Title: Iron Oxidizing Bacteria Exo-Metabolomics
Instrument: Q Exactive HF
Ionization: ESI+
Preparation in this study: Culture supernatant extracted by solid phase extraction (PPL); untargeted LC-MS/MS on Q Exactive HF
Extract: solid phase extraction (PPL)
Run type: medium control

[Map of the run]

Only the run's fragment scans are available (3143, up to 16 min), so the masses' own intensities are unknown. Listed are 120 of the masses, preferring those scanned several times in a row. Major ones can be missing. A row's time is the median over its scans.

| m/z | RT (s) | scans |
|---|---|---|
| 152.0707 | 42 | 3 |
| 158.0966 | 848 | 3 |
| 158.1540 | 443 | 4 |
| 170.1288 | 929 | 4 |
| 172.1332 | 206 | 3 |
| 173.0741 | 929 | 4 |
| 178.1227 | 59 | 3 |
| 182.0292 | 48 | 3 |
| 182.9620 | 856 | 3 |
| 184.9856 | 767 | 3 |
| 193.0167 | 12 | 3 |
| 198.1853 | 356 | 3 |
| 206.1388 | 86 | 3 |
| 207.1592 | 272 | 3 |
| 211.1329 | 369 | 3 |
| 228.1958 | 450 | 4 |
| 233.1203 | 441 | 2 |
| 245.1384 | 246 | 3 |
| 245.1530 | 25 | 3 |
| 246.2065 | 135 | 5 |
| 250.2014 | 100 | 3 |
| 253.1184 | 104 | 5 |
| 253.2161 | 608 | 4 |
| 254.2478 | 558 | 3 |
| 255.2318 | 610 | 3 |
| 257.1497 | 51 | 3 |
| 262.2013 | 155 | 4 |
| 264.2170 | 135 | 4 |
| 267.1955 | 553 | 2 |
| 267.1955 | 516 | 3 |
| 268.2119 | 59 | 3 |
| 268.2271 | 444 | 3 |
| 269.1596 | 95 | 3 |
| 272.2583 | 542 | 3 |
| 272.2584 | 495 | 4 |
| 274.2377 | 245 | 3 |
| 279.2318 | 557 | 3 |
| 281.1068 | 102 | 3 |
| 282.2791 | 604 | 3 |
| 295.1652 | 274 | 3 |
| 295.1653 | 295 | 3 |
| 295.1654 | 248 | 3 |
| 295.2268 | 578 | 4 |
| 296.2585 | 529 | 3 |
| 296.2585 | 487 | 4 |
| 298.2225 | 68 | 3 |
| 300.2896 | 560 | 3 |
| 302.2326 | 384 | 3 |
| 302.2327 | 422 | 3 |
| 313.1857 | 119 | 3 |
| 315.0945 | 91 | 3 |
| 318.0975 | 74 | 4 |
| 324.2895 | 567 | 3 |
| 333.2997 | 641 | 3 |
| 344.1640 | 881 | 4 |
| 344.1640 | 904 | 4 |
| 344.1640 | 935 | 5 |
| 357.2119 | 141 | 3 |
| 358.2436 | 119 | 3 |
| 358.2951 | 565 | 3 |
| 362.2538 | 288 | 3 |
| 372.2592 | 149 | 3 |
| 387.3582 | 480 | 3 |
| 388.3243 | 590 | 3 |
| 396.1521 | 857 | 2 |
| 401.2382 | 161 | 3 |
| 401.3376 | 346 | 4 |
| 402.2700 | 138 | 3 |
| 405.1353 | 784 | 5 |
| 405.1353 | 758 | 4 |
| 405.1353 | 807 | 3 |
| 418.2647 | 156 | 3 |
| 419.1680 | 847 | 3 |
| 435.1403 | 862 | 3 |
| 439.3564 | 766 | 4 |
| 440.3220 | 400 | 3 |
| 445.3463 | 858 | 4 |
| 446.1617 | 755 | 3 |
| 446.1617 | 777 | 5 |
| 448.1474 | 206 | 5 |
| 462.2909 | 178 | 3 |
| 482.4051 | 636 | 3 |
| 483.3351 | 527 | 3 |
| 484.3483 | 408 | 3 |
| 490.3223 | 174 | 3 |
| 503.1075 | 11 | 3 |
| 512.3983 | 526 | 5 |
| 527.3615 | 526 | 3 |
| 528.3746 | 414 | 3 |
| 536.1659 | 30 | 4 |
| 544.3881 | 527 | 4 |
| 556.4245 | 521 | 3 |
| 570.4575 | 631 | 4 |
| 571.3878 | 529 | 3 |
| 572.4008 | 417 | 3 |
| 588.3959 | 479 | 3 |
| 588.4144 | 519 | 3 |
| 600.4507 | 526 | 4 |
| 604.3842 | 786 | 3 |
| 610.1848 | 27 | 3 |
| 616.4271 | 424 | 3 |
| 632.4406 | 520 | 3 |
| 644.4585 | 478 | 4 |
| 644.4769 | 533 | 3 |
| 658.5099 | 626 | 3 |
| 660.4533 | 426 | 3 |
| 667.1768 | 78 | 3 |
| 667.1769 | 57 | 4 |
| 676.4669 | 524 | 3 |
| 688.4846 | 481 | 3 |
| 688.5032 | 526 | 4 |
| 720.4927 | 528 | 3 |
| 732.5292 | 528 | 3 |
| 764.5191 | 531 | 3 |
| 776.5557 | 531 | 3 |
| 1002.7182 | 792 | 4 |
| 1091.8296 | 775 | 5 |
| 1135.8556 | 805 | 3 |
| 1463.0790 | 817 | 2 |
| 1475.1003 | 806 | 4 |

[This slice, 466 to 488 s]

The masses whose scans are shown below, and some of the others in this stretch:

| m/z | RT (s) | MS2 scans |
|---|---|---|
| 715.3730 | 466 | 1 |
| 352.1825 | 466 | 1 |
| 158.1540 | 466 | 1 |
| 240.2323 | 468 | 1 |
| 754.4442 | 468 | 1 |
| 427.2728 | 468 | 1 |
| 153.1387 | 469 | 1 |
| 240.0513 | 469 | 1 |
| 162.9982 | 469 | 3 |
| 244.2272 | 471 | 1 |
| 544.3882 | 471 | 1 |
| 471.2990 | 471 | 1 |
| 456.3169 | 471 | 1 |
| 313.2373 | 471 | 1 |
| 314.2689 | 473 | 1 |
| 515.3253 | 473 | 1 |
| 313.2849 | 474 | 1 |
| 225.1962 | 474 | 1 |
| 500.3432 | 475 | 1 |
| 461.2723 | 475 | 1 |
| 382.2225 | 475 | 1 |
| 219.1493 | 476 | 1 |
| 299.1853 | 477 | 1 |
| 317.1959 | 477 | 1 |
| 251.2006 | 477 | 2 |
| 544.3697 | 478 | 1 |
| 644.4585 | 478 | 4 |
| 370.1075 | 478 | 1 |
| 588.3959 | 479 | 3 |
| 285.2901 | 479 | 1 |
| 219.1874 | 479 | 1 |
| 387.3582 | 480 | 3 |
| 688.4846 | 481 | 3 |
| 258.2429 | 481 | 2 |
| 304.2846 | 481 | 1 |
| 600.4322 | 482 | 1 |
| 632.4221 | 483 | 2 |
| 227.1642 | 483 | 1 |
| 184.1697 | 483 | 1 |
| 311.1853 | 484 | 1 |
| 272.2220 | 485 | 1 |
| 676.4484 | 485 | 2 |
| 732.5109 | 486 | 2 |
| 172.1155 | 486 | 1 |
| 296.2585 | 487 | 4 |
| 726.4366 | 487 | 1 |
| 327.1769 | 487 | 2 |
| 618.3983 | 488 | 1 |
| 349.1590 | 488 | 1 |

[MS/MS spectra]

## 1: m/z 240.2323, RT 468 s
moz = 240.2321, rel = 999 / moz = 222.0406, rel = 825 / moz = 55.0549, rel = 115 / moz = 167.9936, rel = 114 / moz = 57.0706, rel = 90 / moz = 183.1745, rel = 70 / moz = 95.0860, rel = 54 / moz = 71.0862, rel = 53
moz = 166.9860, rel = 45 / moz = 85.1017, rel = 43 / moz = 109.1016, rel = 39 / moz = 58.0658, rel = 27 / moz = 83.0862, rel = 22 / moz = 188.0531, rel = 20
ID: Tentative composition C15H30NO+. Another ion of the same compound would help confirm this.

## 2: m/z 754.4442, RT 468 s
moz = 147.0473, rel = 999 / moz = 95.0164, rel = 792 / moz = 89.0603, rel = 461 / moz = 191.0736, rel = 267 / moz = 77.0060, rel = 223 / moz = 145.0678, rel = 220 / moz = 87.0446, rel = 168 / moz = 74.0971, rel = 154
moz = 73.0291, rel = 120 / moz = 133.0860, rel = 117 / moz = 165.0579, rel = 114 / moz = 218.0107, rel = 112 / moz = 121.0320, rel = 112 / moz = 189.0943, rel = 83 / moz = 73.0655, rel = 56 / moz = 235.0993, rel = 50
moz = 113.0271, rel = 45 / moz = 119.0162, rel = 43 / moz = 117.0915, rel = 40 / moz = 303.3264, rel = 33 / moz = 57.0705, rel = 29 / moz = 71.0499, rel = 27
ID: By mass alone: 133.0860 C6H13O3+, 89.0603 C4H9O2+, 87.0446 C4H7O2+, 74.0971 C4H12N+, 73.0291 C3H5O2+. No confident formula. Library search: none.

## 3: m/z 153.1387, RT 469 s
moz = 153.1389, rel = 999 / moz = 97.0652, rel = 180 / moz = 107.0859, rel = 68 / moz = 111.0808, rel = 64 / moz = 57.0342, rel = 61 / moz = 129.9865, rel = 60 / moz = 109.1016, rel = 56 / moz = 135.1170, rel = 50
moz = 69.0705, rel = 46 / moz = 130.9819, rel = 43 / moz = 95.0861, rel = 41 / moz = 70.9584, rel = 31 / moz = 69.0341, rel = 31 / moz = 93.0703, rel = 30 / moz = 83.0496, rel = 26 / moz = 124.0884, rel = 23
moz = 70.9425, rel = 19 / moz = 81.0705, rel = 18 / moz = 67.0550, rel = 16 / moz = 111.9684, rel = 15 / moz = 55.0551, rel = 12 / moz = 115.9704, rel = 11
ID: Composition C9H17N2+; not identified further. Another ion of the same compound would help confirm this.

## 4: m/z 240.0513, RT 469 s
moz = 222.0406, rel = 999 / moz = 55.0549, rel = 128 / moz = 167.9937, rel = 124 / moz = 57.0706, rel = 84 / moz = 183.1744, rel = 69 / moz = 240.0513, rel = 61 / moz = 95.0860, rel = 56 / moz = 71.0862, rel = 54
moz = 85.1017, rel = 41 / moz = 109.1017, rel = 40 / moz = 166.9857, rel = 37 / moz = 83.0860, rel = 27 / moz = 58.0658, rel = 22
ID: Losses from the precursor: H2O to 222.0406. Likely 1-(1,3-benzothiazol-2-ylsulfanyl)-2-methylpropan-2-ol, CC(C)(O)CSc1nc2ccccc2s1 (C11H13NOS2, [M+H]+). Class: Benzothiazoles.
Structure candidates for C11H13NOS2 [M+H]+, most likely first:
1-(1,3-benzothiazol-2-ylsulfanyl)-2-methylpropan-2-ol, CC(C)(O)CSc1nc2ccccc2s1 71%
not listed 29%

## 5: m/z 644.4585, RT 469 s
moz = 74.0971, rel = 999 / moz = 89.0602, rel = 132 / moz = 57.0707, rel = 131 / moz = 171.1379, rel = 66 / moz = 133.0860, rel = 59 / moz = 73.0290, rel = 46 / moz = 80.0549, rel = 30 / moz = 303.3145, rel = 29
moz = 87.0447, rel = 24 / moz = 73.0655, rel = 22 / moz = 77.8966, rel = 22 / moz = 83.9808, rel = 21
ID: By mass alone: 133.0860 C6H13O3+, 89.0602 C4H9O2+, 74.0971 C4H12N+. Candidate ion formulas, none certain: C31H66NO12+ 0.67. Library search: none.

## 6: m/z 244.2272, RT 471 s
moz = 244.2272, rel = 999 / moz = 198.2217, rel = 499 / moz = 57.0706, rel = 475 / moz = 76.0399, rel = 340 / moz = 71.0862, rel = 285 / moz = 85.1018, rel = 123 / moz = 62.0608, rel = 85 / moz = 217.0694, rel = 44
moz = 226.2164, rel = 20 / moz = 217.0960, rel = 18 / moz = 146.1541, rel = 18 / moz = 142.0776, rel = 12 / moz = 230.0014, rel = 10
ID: Losses from the precursor: CH2O2 to 198.2217. Likely 2-(dodecylamino)acetic acid, CCCCCCCCCCCCNCC(=O)O or a close isomer (C14H29NO2, [M+H]+).

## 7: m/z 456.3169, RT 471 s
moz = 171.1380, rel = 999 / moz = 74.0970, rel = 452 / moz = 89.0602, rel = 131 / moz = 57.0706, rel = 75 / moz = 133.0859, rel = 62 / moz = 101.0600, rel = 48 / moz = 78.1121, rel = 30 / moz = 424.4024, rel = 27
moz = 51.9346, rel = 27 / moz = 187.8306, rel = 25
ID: By mass alone: 89.0602 C4H9O2+, 74.0970 C4H12N+. No confident formula. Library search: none.

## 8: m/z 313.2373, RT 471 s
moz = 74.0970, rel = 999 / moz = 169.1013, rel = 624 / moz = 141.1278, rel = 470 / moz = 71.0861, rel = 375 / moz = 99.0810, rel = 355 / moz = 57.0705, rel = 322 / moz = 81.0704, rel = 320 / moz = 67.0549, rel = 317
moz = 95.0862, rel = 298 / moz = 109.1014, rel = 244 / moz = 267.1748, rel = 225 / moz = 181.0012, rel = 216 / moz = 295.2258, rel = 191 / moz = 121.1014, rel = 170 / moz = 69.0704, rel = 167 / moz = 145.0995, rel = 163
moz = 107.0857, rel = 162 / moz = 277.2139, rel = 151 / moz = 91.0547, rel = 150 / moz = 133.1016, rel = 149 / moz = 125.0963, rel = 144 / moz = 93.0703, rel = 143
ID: Composition C18H33O4+; not identified further.

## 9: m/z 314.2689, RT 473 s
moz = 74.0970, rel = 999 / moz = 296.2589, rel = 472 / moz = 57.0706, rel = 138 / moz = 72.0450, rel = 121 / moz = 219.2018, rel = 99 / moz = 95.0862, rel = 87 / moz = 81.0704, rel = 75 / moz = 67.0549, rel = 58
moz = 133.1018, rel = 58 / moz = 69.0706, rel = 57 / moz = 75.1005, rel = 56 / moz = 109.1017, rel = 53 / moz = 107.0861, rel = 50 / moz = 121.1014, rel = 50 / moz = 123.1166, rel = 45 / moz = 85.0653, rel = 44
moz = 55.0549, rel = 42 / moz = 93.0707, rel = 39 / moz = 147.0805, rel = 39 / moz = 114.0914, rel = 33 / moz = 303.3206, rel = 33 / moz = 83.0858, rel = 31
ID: Composition C18H36NO3+; not identified further.

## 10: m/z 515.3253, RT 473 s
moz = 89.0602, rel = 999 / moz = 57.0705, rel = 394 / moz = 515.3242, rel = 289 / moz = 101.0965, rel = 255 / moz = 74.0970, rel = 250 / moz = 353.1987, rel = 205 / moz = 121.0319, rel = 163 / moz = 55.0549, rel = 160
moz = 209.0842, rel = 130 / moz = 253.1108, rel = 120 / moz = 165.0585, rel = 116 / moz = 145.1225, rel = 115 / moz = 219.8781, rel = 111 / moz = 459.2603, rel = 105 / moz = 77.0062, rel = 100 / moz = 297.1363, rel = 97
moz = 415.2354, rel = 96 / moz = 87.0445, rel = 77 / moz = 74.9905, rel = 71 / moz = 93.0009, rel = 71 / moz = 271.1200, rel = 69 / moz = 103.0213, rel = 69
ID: Tentative composition C24H51O9S+.

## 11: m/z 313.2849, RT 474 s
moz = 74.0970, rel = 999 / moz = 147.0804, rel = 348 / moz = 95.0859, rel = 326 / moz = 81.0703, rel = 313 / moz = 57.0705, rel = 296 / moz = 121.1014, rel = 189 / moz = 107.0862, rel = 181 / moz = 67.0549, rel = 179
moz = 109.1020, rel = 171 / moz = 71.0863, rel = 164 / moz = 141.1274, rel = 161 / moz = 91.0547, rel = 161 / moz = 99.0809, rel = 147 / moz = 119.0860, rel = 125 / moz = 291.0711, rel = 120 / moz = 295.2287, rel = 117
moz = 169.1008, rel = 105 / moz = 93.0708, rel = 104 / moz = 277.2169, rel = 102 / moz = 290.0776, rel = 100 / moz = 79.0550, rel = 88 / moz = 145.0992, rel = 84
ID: Tentative composition C18H37N2O2+.

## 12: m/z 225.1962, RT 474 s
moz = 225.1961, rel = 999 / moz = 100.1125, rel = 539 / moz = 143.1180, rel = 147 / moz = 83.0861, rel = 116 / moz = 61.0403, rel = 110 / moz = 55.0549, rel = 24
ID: Dicyclohexylurea, O=C(NC1CCCCC1)NC1CCCCC1; C13H24N2O, [M+H]+. No standard was run.
Structure candidates for C13H24N2O [M+H]+, most likely first:
Dicyclohexylurea, O=C(NC1CCCCC1)NC1CCCCC1 100%
not listed 0%

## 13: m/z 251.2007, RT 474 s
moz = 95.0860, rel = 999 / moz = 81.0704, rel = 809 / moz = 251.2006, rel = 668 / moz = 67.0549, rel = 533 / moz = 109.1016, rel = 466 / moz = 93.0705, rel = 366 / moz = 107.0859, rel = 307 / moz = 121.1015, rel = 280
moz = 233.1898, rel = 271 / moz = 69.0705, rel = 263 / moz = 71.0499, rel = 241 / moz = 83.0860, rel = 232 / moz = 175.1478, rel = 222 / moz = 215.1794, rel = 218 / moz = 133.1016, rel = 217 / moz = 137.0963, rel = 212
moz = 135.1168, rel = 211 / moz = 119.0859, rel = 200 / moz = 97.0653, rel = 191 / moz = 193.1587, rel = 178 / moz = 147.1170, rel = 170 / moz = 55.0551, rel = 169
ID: Composition C16H27O2+; not identified further. Class: Fatty Acyls.

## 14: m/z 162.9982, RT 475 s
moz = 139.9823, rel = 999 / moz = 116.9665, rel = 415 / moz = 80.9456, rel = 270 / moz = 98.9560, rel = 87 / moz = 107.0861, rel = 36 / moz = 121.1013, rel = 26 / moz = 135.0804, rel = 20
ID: Likely inorganic or metal-containing ion.

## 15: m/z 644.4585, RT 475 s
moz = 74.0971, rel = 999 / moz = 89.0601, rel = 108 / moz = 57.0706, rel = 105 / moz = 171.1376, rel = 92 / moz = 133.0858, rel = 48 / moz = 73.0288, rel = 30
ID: By mass alone: 89.0601 C4H9O2+, 74.0971 C4H12N+. No confident formula. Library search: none.

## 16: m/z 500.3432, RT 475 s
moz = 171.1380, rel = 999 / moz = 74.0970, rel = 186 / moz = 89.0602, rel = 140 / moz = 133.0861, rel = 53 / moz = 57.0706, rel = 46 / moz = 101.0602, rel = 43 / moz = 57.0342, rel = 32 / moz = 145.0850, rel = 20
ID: C23H50NO10+; most likely C23H46O10 as [M+NH4]+. No structure assigned.
Structure candidates for C23H46O10 [M+NH4]+, most likely first:
CCCCCCCC(=O)OCCOCCOCC(O)COCCOCCOCCOCCO (in silico) 9%
CCCCCCCC(=O)OCCOCC(O)COCCOCCOCCOCCOCCO (in silico) 7%
not listed 84%

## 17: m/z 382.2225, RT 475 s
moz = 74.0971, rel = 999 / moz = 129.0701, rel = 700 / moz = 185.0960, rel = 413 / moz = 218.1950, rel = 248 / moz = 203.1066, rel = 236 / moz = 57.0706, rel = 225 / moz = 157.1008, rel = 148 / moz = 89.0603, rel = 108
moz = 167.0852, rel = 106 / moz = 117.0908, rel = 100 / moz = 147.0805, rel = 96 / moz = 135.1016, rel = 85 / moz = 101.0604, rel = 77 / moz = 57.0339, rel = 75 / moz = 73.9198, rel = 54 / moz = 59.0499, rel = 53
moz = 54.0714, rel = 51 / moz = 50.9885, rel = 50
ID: Tentative composition C20H32NO6+. The call may need more than this one scan.

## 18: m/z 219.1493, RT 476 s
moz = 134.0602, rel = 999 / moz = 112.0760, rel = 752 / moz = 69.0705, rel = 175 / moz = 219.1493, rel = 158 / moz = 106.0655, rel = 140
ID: C13H19N2O+; most likely C13H18N2O as [M+H]+. No structure assigned.
Structure candidates for C13H18N2O [M+H]+, most likely first:
N-methyl-N-phenylpiperidine-1-carboxamide, CN(C(=O)N1CCCCC1)c1ccccc1 16%
not listed 84%

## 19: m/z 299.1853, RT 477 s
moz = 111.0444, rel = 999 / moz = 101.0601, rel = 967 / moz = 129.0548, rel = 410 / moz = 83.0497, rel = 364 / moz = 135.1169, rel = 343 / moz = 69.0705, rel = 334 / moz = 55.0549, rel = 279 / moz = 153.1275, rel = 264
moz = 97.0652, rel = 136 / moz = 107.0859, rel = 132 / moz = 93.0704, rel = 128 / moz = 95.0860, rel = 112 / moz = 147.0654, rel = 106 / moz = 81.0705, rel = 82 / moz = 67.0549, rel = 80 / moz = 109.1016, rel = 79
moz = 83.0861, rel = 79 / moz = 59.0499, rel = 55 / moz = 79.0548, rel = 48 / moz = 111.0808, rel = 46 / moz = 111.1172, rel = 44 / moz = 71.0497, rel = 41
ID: Composition C16H27O5+; not identified further.

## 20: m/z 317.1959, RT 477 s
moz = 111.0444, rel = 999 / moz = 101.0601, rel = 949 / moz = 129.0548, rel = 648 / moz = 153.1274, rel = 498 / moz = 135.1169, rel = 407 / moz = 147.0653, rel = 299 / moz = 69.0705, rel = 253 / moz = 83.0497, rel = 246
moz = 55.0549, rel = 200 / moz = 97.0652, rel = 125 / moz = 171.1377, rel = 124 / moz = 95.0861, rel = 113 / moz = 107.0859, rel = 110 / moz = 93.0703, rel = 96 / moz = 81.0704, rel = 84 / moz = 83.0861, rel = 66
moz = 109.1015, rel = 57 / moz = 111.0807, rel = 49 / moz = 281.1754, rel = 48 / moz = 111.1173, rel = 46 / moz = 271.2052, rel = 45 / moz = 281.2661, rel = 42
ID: C16H29O6+; most likely C16H28O6 as [M+H]+. No structure assigned.

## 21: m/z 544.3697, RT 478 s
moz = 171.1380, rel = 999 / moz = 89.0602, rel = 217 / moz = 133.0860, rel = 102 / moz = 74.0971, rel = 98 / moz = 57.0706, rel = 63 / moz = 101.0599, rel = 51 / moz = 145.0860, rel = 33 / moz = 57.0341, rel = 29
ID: C25H54NO11+; most likely C25H50O11 as [M+NH4]+. No structure assigned. Class: Glycerolipids.
Structure candidates for C25H50O11 [M+NH4]+, most likely first:
CCCCCCCC(=O)OCCOCCOCCOCC(O)COCCOCCOCCOCCO (in silico) 14%
CCCCCCCC(=O)OCCOCC(O)COCCOCCOCCOCCOCCOCCO (in silico) 4%
CCCCCCCC(=O)OCCOCCOCCOCCOCC(O)COCCOCCOCCO (in silico) 3%
not listed 79%

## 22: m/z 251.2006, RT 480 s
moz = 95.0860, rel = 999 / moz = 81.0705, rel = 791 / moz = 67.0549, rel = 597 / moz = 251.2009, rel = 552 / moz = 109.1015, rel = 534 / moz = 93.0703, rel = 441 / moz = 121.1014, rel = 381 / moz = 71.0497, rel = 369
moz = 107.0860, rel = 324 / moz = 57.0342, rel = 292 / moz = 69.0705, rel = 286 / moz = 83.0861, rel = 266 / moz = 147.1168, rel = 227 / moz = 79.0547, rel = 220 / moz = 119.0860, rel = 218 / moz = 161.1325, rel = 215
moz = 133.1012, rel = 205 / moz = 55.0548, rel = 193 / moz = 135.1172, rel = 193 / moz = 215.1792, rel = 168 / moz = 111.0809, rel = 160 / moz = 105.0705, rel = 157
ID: Composition C16H27O2+; not identified further. Class: Fatty Acyls.

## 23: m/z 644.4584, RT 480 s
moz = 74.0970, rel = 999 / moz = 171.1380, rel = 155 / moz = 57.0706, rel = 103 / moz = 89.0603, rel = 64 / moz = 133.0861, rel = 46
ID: By mass alone: 89.0603 C4H9O2+, 74.0970 C4H12N+. Candidate ion formulas, none certain: C31H66NO12+ 0.68. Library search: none.

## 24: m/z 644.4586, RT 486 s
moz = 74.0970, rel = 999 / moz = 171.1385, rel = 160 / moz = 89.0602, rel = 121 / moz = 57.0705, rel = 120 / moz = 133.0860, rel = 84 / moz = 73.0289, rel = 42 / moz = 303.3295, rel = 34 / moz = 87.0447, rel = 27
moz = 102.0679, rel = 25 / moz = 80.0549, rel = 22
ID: By mass alone: 171.1385 C10H19O2+, 133.0860 C6H13O3+, 89.0602 C4H9O2+, 74.0970 C4H12N+, 57.0705 C4H9+. Candidate ion formulas, none certain: C31H66NO12+ 0.75. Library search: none.

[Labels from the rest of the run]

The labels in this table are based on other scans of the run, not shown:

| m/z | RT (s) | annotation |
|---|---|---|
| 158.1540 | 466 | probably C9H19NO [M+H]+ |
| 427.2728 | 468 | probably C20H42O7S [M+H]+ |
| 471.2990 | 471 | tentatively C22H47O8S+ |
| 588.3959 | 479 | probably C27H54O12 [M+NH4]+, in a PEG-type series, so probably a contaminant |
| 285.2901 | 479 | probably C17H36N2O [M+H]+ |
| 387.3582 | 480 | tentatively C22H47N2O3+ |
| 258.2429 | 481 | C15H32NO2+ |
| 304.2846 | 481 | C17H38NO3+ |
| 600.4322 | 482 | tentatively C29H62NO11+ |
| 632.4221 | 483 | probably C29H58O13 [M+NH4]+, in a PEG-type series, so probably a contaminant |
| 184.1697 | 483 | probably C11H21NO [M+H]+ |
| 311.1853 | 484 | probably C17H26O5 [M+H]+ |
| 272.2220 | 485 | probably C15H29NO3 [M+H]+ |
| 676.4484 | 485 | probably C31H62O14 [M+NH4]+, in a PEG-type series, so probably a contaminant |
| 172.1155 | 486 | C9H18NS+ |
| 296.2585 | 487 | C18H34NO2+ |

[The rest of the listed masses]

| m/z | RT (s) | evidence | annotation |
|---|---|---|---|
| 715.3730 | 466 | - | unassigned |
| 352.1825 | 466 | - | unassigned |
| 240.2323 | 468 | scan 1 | tentatively C15H30NO+ |
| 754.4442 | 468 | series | probably an ethoxylated polymer, one of a series 44.026 Da apart in neutral mass |
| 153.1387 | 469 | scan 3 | probably C9H17N2+ |
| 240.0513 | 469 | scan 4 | likely 1-(1,3-benzothiazol-2-ylsulfanyl)-2-methylpropan-2-ol, C11H13NOS2 [M+H]+, usually a lab contaminant |
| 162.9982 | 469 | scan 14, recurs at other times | probably an inorganic or metal-containing ion (perhaps background, or a peak's tail) |
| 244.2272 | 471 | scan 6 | likely 2-(dodecylamino)acetic acid or an isomer, C14H29NO2 [M+H]+, usually a lab contaminant |
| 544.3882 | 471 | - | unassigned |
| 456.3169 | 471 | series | probably an ethoxylated polymer, one of a series 44.026 Da apart in neutral mass |
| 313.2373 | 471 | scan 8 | C18H33O4+ |
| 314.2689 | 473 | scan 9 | C18H36NO3+ |
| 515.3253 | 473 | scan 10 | tentatively C24H51O9S+ |
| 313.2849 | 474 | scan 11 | tentatively C18H37N2O2+ |
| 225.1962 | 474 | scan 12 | Dicyclohexylurea, C13H24N2O [M+H]+, usually a lab contaminant |
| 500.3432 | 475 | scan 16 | probably C23H46O10 [M+NH4]+, in a PEG-type series, so probably a contaminant |
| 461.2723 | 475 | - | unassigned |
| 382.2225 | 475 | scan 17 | tentatively C20H32NO6+ |
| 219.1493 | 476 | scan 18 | probably C13H18N2O [M+H]+ |
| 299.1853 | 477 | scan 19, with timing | probably [M+H-H2O]+ of the molecule that gives 317.1959 (C16H28O6) |
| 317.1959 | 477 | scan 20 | probably C16H28O6 [M+H]+ |
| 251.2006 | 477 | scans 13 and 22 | C16H27O2+ |
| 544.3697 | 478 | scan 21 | probably C25H50O11 [M+NH4]+, in a PEG-type series, so probably a contaminant |
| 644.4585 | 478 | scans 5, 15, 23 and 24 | unassigned |
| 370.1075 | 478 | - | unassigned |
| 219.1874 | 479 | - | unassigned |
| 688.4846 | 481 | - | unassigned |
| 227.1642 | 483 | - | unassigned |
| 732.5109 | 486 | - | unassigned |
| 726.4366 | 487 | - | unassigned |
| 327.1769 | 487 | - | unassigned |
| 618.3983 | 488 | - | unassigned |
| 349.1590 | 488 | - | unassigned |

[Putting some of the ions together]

- At 477 s, 2 masses probably come from one molecule, C16H28O6: 317.1959 [M+H]+ and 299.1853 [M+H-H2O]+.